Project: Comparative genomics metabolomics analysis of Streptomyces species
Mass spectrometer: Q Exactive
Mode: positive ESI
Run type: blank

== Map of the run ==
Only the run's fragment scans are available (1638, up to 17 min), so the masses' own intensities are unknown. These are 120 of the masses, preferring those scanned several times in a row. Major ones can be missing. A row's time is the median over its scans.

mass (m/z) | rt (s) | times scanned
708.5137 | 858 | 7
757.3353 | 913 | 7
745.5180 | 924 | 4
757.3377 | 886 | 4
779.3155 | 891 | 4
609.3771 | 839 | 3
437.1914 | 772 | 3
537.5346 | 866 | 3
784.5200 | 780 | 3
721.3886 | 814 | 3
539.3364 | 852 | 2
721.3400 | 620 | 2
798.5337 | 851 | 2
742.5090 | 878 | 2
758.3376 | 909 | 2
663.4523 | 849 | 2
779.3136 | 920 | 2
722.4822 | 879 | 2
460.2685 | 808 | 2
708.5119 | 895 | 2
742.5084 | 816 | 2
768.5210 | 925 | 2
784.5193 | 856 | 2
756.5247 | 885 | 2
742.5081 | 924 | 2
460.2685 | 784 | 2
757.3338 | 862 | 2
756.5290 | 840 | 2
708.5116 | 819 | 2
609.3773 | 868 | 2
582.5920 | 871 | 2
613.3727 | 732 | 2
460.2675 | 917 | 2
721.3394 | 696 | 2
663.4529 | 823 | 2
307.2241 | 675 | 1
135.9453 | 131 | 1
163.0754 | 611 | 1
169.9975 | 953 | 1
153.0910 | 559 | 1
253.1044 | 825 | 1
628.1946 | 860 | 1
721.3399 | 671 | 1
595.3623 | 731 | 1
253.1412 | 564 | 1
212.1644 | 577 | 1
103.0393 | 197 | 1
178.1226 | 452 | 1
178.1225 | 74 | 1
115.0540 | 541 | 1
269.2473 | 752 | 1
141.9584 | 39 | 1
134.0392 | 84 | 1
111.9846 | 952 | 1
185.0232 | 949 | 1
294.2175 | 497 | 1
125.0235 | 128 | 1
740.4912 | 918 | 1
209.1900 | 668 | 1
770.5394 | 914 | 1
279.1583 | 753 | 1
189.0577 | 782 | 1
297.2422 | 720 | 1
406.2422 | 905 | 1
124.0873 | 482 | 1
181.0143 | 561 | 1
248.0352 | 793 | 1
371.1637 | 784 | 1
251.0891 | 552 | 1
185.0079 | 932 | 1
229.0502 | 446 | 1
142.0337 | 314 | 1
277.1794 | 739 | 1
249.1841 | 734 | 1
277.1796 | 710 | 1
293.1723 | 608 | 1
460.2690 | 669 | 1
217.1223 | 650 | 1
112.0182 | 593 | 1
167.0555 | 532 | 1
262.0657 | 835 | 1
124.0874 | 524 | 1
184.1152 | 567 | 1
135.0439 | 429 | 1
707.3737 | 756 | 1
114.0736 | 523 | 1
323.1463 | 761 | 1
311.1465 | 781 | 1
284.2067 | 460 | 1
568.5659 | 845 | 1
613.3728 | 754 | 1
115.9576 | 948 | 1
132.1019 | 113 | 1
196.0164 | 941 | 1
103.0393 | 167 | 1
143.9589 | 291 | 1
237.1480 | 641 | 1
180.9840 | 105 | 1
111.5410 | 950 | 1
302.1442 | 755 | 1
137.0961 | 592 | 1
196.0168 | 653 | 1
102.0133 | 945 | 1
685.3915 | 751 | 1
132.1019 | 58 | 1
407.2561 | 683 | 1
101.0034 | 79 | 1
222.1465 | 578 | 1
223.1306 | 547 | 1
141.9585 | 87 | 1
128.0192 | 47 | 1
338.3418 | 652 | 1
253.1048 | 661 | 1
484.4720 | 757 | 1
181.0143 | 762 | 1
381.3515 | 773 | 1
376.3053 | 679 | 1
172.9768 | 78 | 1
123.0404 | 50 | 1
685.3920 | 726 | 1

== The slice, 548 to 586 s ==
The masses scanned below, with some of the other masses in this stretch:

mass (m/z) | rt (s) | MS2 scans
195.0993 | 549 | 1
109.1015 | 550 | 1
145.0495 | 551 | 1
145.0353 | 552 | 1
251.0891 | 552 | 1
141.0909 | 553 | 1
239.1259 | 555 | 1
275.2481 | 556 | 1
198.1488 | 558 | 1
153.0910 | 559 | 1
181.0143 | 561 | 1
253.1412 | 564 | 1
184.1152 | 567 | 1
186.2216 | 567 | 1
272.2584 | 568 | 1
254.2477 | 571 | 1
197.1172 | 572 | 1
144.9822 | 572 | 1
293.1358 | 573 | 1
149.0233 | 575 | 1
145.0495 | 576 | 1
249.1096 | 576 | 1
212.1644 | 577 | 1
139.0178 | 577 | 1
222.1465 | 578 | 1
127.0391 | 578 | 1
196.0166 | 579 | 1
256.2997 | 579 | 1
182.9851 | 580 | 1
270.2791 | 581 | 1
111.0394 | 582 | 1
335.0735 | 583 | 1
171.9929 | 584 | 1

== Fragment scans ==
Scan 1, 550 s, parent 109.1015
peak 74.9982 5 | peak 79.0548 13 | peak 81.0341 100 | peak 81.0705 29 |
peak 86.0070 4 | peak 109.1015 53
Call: The ion is C8H13+.

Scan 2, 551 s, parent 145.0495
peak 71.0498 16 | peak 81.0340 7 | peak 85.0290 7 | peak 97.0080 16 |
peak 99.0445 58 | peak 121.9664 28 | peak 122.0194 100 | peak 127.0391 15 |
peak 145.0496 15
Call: The ion is C6H9O4+. Much of the strong signal is not assigned to this ion.

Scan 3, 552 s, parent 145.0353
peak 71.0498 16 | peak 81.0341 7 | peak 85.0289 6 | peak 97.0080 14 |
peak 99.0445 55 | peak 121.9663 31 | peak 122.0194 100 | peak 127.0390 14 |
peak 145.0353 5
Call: No formula scored well. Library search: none.

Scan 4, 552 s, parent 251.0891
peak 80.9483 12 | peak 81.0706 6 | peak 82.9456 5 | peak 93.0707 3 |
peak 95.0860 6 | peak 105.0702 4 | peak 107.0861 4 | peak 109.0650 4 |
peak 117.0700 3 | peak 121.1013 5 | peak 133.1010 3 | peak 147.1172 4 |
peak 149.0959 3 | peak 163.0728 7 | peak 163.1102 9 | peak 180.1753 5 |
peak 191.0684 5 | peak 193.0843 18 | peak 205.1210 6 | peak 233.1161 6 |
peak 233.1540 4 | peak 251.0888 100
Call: The ion is C11H16NaO5+. Another ion of the same compound would help confirm this.
Annotated peaks: 251.0888 C11H16NaO5+ (precursor) | 193.0843 C9H14NaO3+ | 191.0684 C9H12NaO3+ | 163.1102 C9H16NaO+ | 163.0728 C8H12NaO2+ | 149.0959 C10H13O+ | 133.1010 C10H13+ | 121.1013 C9H13+ | 117.0700 C9H9+ | 109.0650 C7H9O+ | 107.0861 C8H11+ | 105.0702 C8H9+ | 95.0860 C7H11+ | 93.0707 C7H9+ | 81.0706 C6H9+

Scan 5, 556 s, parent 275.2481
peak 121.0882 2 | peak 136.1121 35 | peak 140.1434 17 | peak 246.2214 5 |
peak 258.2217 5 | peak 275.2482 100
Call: C18H31N2+; most likely C18H30N2 as [M+H]+. No structure assigned.
Annotated peaks: 275.2482 C18H31N2+ (precursor) | 258.2217 C18H28N+ | 246.2214 C17H28N+ | 140.1434 C9H18N+ | 136.1121 C9H14N+

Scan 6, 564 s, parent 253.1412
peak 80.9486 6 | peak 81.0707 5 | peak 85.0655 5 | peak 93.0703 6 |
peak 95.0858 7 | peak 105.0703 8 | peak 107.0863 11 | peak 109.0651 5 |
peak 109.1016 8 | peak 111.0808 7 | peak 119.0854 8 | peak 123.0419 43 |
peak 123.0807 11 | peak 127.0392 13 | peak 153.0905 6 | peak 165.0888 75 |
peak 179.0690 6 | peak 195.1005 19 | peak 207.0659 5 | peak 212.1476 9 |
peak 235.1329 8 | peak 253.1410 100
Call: Ion formula probably C12H22NaO4+. The call may need more than this one scan.
Annotated peaks: 253.1410 C12H22NaO4+ (precursor) | 195.1005 C9H16NaO3+ | 179.0690 C8H12NaO3+ | 165.0888 C8H14NaO2+ | 153.0905 C9H13O2+ | 127.0392 C6H7O3+ | 123.0807 C8H11O+ | 123.0419 C5H8NaO2+ | 119.0854 C9H11+ | 111.0808 C7H11O+ | 109.1016 C8H13+ | 109.0651 C7H9O+ | 107.0863 C8H11+ | 105.0703 C8H9+ | 95.0858 C7H11+ | 93.0703 C7H9+ | 85.0655 C5H9O+ | 81.0707 C6H9+

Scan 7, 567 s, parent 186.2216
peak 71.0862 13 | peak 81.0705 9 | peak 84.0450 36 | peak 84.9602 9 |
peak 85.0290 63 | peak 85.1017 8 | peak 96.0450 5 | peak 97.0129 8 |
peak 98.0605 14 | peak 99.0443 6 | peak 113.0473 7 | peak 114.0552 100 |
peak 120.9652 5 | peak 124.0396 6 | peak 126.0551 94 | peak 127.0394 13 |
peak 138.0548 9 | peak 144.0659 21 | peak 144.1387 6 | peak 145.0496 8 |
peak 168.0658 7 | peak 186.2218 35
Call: The ion is C12H28N+. A better scan would help confirm this. Much of the strong signal is not assigned to this ion.

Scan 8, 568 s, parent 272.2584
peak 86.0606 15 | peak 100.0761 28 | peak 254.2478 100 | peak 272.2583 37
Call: C16H34NO2+; most likely C16H33NO2 as [M+H]+. No structure assigned.
Candidates for C16H33NO2 [M+H]+, with the chance of each: CCCCCCCCCCCCN1CCOC(O)C1 (in silico) (0.11) | none of these (0.89)
Annotated peaks: 272.2583 C16H34NO2+ (precursor) | 254.2478 C16H32NO+ | 100.0761 C5H10NO+ | 86.0606 C4H8NO+

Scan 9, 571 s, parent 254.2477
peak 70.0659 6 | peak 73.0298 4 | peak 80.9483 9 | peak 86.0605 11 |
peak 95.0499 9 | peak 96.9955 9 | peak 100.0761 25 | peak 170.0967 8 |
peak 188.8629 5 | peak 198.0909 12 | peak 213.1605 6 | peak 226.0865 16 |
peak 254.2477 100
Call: C16H32NO+; most likely C16H31NO as [M+H]+. No structure assigned.

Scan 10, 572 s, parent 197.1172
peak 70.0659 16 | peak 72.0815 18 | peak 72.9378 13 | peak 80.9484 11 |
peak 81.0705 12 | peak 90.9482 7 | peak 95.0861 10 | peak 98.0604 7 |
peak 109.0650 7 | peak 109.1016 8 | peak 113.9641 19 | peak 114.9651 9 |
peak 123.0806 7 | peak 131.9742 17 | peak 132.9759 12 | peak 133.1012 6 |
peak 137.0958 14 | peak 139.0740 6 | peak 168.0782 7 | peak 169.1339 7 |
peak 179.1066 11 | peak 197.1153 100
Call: Neutral losses: H2O to 179.1066, C2H4O2 to 137.0958, CH2O2 + H2O to 133.1012. By mass alone: 133.1012 C10H13+, 123.0806 C8H11O+, 109.1016 C8H13+, 109.0650 C7H9O+, 95.0861 C7H11+, 81.0705 C6H9+. No formula scored well. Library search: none.

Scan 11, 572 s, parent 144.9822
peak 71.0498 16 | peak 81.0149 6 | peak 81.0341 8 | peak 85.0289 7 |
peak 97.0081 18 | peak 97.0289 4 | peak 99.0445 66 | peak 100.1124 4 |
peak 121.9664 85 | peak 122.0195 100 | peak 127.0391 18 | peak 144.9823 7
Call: Likely inorganic or metal-containing ion. A better scan would help confirm this.

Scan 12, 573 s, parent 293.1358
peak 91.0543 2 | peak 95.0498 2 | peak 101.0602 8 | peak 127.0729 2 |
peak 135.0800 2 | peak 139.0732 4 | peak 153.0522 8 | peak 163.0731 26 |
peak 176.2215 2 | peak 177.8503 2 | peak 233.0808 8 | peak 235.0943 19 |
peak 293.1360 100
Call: Ion formula probably C14H22NaO5+. Another ion of the same compound would help confirm this.
Annotated peaks: 293.1360 C14H22NaO5+ (precursor) | 235.0943 C11H16NaO4+ | 163.0731 C8H12NaO2+ | 153.0522 C6H10NaO3+ | 139.0732 C6H12NaO2+ | 135.0800 C9H11O+ | 127.0729 C5H12NaO2+ | 101.0602 C5H9O2+ | 95.0498 C6H7O+ | 91.0543 C7H7+

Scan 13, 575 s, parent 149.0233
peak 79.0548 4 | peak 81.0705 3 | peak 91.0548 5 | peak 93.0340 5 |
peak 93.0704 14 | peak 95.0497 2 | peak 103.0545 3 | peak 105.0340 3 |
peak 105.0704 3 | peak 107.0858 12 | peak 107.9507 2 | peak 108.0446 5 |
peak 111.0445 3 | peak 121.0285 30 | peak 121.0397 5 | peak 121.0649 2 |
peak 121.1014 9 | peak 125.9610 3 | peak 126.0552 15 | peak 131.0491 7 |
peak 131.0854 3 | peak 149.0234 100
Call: The ion is C8H5O3+.

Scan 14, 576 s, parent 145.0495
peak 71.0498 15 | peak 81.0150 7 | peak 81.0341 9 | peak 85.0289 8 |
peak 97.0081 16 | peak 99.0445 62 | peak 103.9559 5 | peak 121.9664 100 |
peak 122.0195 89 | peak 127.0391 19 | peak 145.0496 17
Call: The ion is C6H9O4+. Much of the strong signal is not assigned to this ion.

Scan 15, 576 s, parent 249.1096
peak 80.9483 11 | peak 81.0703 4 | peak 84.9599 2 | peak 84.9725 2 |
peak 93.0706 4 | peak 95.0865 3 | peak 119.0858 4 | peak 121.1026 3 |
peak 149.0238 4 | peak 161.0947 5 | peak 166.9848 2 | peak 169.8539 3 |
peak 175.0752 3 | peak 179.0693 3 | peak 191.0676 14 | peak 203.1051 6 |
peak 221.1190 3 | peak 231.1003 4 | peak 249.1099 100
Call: C12H18NaO4+; most likely C12H18O4 as [M+Na]+. No structure assigned.
Annotated peaks: 249.1099 C12H18NaO4+ (precursor) | 231.1003 C12H16NaO3+ | 203.1051 C11H16NaO2+ | 191.0676 C9H12NaO3+ | 175.0752 C11H11O2+ | 161.0947 C9H14NaO+ | 119.0858 C9H11+ | 95.0865 C7H11+ | 93.0706 C7H9+ | 81.0703 C6H9+

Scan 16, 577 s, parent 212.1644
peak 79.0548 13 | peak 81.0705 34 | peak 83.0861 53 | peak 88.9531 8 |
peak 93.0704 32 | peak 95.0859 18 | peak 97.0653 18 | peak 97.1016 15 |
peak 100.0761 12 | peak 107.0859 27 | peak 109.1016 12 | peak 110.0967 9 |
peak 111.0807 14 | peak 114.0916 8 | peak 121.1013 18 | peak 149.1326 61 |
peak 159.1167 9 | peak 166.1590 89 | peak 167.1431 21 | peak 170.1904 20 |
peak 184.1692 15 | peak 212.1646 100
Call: The ion is C12H22NO2+.
Annotated peaks: 212.1646 C12H22NO2+ (precursor) | 184.1692 C11H22NO+ | 167.1431 C11H19O+ | 166.1590 C11H20N+ | 159.1167 C12H15+ | 149.1326 C11H17+ | 121.1013 C9H13+ | 114.0916 C6H12NO+ | 111.0807 C7H11O+ | 110.0967 C7H12N+ | 109.1016 C8H13+ | 107.0859 C8H11+ | 100.0761 C5H10NO+ | 97.1016 C7H13+ | 97.0653 C6H9O+ | 95.0859 C7H11+ | 93.0704 C7H9+ | 83.0861 C6H11+ | 81.0705 C6H9+ | 79.0548 C6H7+

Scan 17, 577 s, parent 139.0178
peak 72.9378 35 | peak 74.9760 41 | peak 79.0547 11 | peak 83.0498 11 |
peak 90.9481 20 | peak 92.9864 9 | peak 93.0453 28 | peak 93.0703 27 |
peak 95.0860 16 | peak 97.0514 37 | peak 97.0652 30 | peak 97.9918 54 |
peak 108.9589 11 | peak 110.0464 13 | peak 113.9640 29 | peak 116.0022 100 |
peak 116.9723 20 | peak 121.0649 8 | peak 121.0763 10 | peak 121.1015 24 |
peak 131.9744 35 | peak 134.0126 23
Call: Likely inorganic or metal-containing ion. A better scan would help confirm this.

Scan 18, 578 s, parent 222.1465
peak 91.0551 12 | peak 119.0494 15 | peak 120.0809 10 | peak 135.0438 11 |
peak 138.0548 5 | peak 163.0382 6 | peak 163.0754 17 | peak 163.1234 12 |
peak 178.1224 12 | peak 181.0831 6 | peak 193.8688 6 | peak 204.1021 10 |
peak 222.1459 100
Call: Ion formula probably C11H21NNaO2+. Another ion of the same compound would help confirm this.

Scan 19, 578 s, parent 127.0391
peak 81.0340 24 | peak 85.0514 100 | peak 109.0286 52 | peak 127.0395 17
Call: The ion is C6H7O3+.

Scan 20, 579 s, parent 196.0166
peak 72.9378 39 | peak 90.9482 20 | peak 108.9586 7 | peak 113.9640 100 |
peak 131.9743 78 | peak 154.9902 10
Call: Likely inorganic or metal-containing ion.

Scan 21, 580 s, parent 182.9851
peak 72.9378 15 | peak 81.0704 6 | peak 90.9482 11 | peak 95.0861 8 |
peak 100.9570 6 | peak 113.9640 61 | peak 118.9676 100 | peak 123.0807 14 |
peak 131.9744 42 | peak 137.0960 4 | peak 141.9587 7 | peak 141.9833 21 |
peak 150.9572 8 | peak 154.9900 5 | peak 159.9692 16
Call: Likely inorganic or metal-containing ion.

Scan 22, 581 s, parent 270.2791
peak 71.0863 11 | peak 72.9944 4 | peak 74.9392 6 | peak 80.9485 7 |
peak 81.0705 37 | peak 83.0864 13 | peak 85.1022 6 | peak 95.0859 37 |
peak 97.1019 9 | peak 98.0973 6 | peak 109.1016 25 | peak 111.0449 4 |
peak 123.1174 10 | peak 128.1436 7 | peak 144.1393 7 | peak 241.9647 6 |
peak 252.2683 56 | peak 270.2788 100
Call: C17H36NO+; most likely C17H35NO as [M+H]+. No structure assigned.
Annotated peaks: 270.2788 C17H36NO+ (precursor) | 252.2683 C17H34N+ | 144.1393 C8H18NO+ | 128.1436 C8H18N+ | 123.1174 C9H15+ | 109.1016 C8H13+ | 98.0973 C6H12N+ | 97.1019 C7H13+ | 95.0859 C7H11+ | 85.1022 C6H13+ | 83.0864 C6H11+ | 81.0705 C6H9+ | 71.0863 C5H11+

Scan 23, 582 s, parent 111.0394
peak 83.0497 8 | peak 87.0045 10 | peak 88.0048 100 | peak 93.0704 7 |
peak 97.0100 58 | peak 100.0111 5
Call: No formula scored well. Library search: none.

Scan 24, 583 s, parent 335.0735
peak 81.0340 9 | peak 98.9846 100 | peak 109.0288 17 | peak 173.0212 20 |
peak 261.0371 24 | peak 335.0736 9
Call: C9H20O11P+; most likely C9H19O11P as [M+H]+. No structure assigned. Class: Glycerophospholipids.
Candidates for C9H19O11P [M+H]+, with the chance of each: Glycerylphosphoinositol, O=P(O)(OCC(O)CO)OC1C(O)C(O)C(O)C(O)C1O (0.37) | O=P(O)(OCC(O)CO)OC1OC(CO)C(O)C(O)C1O (0.04) | O=P(O)(OC(CO)CO)OC1C(O)C(O)C(O)C(O)C1O (in silico) (0.03) | none of these (0.56)
Annotated peaks: 335.0736 C9H20O11P+ (precursor) | 261.0371 C6H14O9P+ | 173.0212 C3H10O6P+ | 109.0288 C6H5O2+ | 98.9846 H4O4P+ | 81.0340 C5H5O+

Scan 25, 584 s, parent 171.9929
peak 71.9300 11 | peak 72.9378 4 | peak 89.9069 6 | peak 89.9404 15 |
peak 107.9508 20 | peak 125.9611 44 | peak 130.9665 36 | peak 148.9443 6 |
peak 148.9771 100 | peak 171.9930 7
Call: Likely inorganic or metal-containing ion.

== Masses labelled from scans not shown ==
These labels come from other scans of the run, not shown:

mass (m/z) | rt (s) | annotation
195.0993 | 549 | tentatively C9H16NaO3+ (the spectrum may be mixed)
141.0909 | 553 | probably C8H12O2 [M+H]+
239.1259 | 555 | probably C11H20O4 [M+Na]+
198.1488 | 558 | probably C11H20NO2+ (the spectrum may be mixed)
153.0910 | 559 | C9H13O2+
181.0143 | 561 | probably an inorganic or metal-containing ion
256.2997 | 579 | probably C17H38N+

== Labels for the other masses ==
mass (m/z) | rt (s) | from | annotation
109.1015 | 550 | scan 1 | probably C8H13+
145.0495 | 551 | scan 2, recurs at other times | probably C6H9O4+ (the spectrum may be mixed) (perhaps background, or a peak's tail)
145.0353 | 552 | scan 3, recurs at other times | unassigned (perhaps background, or a peak's tail)
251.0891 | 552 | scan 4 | probably C11H16NaO5+
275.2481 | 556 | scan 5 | probably C18H30N2 [M+H]+
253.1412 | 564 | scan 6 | tentatively C12H22NaO4+
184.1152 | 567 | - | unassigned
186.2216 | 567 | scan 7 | probably C12H28N+ (the spectrum may be mixed)
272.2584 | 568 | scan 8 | probably C16H33NO2 [M+H]+
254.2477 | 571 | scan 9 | probably C16H31NO [M+H]+
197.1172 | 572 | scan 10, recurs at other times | unassigned (perhaps background, or a peak's tail)
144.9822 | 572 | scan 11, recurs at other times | probably an inorganic or metal-containing ion (perhaps background, or a peak's tail)
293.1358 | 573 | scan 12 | tentatively C14H22NaO5+
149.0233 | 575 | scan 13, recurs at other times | probably C8H5O3+ (perhaps background, or a peak's tail)
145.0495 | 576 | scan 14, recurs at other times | probably C6H9O4+ (the spectrum may be mixed) (perhaps background, or a peak's tail)
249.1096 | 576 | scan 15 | probably C12H18O4 [M+Na]+
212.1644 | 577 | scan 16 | C12H22NO2+
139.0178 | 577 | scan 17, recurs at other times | probably an inorganic or metal-containing ion (perhaps background, or a peak's tail)
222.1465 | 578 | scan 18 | tentatively C11H21NNaO2+
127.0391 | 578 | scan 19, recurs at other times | probably C6H7O3+ (perhaps background, or a peak's tail)
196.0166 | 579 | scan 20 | probably an inorganic or metal-containing ion
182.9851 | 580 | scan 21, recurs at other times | probably an inorganic or metal-containing ion (perhaps background, or a peak's tail)
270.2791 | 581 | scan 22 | probably C17H35NO [M+H]+
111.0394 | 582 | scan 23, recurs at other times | unassigned (perhaps background, or a peak's tail)
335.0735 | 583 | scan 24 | probably C9H19O11P [M+H]+
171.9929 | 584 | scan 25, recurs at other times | probably an inorganic or metal-containing ion (perhaps background, or a peak's tail)